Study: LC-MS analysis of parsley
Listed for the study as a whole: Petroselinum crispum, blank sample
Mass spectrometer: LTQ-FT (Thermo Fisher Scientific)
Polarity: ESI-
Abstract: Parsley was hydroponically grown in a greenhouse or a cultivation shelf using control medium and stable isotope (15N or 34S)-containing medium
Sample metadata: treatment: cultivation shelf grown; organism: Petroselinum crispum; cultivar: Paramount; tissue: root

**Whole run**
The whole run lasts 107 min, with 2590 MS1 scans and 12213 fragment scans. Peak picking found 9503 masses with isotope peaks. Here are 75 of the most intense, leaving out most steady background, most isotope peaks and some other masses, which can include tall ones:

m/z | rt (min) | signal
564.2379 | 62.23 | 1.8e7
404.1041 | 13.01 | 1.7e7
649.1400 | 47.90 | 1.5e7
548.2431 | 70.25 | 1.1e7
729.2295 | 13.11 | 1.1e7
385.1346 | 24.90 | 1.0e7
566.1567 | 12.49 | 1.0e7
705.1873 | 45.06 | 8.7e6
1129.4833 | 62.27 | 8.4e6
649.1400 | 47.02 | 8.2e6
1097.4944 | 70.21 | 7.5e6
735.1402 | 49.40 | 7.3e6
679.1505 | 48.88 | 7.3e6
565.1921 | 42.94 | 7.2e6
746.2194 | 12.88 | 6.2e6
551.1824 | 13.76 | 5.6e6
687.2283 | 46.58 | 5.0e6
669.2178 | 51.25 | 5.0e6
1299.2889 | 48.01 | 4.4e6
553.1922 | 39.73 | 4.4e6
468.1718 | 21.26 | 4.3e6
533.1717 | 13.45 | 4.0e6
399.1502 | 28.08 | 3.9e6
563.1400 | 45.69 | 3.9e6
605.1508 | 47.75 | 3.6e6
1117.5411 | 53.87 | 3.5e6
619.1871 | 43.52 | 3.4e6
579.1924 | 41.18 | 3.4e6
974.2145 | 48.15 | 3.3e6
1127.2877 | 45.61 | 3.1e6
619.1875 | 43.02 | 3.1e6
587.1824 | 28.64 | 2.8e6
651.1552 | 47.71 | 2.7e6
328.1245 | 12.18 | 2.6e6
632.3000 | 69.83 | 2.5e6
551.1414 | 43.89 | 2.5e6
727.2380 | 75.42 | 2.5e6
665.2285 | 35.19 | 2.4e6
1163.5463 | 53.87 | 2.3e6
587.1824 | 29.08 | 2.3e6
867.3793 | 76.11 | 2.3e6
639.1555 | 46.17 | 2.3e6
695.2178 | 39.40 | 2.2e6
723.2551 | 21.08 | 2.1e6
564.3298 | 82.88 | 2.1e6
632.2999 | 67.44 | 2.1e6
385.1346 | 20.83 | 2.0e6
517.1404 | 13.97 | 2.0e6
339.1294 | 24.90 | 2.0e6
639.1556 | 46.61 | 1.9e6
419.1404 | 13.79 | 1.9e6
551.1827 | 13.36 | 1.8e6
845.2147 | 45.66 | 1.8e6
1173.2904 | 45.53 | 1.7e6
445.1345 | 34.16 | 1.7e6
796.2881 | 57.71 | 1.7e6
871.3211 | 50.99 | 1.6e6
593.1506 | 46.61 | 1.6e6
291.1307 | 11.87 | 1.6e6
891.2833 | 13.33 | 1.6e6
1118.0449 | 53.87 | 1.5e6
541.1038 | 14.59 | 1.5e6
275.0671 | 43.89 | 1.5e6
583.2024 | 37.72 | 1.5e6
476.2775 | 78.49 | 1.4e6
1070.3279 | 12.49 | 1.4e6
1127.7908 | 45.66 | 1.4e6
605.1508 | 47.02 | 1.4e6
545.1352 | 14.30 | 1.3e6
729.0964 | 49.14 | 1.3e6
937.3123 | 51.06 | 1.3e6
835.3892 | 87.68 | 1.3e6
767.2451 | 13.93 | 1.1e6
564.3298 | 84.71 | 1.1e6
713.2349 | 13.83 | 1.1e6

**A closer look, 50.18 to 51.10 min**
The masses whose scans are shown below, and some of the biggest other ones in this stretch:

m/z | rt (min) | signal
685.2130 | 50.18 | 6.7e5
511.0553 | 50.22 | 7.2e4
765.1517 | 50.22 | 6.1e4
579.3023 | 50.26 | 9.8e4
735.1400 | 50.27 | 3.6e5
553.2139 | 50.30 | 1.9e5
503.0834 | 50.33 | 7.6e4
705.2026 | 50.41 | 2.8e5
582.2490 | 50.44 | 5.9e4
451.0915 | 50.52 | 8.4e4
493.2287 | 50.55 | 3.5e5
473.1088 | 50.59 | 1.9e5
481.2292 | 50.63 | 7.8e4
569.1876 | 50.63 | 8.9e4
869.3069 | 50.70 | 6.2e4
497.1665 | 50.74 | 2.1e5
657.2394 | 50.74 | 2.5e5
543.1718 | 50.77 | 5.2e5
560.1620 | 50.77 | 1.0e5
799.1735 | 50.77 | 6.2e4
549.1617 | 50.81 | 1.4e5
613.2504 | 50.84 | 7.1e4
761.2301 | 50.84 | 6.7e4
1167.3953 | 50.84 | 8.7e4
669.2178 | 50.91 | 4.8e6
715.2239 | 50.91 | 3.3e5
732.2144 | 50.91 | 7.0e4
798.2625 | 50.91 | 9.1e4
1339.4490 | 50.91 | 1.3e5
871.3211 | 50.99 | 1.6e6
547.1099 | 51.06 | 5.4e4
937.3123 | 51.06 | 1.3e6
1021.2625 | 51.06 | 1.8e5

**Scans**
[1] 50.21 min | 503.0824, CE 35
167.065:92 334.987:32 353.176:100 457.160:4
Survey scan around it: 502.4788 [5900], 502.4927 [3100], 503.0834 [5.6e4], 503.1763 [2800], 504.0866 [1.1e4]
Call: Ion formula probably C23H19O13-. This ion alone may not settle the call. Some main peaks are unassigned, so the spectrum may be mixed.

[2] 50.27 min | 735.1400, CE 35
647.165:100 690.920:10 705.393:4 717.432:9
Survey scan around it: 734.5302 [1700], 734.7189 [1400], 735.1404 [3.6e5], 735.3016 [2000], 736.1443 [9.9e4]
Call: Candidate ion formulas, none certain: C32H31O20- 0.64. The first would be C32H32O20 as [M-H]-.

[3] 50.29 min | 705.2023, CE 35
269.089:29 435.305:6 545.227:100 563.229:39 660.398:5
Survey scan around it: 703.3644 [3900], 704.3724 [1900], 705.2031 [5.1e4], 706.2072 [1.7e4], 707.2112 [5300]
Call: Composition C33H37O17-; not identified further. This scan alone may not settle the call. Some main peaks are unassigned, so the spectrum may be mixed.

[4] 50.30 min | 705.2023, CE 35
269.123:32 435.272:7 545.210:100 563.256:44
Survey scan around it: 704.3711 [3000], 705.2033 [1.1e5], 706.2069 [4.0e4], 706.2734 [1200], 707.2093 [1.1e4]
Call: Composition C33H37O17-; not identified further. This scan alone may not settle the call. Some main peaks are unassigned, so the spectrum may be mixed.

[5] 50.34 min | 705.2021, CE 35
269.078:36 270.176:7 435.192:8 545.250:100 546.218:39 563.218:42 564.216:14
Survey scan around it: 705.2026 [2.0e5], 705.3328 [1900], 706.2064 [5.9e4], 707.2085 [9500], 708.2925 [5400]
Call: Composition C33H37O17-; not identified further. This scan alone may not settle the call. Some main peaks are unassigned, so the spectrum may be mixed.

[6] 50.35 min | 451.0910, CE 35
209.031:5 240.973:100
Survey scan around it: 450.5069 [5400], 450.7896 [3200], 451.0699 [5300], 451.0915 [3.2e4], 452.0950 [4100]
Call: Ion formula probably C17H23O12S-. This scan alone may not settle the call. Some main peaks are unassigned, so the spectrum may be mixed.

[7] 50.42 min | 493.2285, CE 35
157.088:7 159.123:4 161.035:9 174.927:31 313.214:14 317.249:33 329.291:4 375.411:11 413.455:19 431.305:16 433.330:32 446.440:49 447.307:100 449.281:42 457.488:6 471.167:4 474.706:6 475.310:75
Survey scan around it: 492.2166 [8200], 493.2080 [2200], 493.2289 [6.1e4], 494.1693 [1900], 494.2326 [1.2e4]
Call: Composition C22H37O12-; not identified further. This scan alone may not settle the call. Some main peaks are unassigned, so the spectrum may be mixed.

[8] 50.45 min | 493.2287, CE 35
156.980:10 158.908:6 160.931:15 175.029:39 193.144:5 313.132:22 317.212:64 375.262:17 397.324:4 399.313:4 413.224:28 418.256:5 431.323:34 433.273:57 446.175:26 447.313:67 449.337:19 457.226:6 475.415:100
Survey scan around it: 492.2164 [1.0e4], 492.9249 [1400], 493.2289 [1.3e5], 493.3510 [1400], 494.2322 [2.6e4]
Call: Ion formula probably C22H37O12-. Some main peaks are unassigned, so the spectrum may be mixed.

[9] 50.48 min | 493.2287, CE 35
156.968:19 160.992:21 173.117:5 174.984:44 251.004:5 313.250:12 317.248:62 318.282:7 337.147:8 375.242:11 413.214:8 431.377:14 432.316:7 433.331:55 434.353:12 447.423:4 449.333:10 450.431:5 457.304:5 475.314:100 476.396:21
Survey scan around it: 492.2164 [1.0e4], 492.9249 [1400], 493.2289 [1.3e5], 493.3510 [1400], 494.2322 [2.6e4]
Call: Composition C22H37O12-; not identified further. This scan alone may not settle the call. Some main peaks are unassigned, so the spectrum may be mixed.

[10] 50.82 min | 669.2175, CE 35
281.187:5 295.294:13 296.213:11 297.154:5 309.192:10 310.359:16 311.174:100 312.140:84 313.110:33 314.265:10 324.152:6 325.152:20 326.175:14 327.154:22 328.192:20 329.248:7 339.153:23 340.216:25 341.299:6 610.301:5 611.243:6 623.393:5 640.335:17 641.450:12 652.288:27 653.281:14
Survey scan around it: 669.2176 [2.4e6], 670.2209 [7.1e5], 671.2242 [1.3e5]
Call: Composition C34H37O14-; not identified further. This scan alone may not settle the call. Some main peaks are unassigned, so the spectrum may be mixed.

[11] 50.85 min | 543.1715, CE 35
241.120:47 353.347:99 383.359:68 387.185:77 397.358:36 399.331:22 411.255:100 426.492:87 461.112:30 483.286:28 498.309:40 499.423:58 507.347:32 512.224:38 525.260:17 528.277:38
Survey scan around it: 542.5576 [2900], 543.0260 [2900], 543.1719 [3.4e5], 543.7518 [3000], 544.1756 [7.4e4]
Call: Composition C24H31O14-; not identified further. This ion alone may not settle the call. Some main peaks are unassigned, so the spectrum may be mixed.

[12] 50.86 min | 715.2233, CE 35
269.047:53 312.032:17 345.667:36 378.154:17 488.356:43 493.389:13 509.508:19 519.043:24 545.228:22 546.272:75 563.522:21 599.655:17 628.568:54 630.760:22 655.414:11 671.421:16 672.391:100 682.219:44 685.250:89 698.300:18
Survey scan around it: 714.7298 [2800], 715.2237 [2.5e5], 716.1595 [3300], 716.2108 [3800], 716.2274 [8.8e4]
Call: Appears at about the same time as scan 10, and together they fit one molecule, C34H38O14, as [M-H]- there and [M+HCOO]- here. So this ion is probably C35H39O16-.

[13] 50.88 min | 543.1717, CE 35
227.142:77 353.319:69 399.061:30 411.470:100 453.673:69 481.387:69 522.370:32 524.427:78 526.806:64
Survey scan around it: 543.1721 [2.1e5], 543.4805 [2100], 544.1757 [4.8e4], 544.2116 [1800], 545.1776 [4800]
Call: Composition C24H31O14-; not identified further. This ion alone may not settle the call. Some main peaks are unassigned, so the spectrum may be mixed.

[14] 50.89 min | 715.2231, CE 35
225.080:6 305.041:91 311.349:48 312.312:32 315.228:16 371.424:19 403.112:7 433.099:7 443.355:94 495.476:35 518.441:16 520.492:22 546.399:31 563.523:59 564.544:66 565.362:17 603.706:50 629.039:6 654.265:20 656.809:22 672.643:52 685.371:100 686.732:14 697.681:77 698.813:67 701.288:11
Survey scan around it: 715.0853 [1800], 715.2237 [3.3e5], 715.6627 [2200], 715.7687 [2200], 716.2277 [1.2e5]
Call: Comes out with scan 10, and the two masses fit one molecule, C34H38O14, as [M-H]- there and [M+HCOO]- here. That would make the ion C35H39O16-.

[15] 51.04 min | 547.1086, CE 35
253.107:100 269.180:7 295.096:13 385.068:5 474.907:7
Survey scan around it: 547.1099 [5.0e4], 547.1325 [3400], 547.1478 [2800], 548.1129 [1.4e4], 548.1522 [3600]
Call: C25H23O14-; most likely C25H24O14 as [M-H]-. No structure assigned. This scan alone may not settle the call. Confidence 0.92.
Annotated peaks:
- 295.096 = C18H15O4-
- 253.107 = C13H17O5-

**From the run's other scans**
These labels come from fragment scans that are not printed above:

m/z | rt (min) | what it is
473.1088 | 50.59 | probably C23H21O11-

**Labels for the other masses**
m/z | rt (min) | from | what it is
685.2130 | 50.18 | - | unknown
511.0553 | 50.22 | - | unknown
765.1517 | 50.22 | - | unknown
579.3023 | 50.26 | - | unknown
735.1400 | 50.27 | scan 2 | unknown
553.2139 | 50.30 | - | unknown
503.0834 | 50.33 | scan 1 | tentatively C23H19O13- (the spectrum may be mixed)
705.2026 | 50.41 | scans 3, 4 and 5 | probably C33H37O17- (the spectrum may be mixed)
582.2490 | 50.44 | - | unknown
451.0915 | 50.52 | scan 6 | tentatively C17H23O12S- (the spectrum may be mixed)
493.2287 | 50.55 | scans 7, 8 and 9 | probably C22H37O12- (the spectrum may be mixed)
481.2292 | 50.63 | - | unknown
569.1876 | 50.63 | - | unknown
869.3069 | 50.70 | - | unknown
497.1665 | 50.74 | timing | probably [M-H]- of the molecule that gives 543.1718 (C23H30O12)
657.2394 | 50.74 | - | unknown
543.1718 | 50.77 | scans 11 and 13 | probably C24H31O14- (the spectrum may be mixed), which with 497.1665 and 560.1620 fits [M+HCOO]- of C23H30O12
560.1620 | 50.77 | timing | probably [M+NO3]- of the molecule that gives 543.1718 (C23H30O12)
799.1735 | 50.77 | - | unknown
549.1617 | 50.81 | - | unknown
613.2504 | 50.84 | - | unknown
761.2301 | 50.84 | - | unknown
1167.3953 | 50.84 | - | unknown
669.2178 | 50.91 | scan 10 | probably C34H37O14- (the spectrum may be mixed), which with 715.2239 and 732.2144 fits [M-H]- of C34H38O14
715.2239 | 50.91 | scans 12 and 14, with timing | probably [M+HCOO]- of the molecule that gives 669.2178 (C34H38O14)
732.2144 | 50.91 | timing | probably [M+NO3]- of the molecule that gives 669.2178 (C34H38O14)
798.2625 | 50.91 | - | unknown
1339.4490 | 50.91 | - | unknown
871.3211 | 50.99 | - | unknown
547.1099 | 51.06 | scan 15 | probably C25H24O14 [M-H]-
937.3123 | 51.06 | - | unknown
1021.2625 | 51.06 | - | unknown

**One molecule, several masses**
- At 50.77 min, 3 masses probably come from one molecule, C23H30O12: 543.1718 [M+HCOO]-, 497.1665 [M-H]- and 560.1620 [M+NO3]-.
- At 50.91 min, 3 masses probably come from one molecule, C34H38O14: 669.2178 [M-H]-, 715.2239 [M+HCOO]- and 732.2144 [M+NO3]-.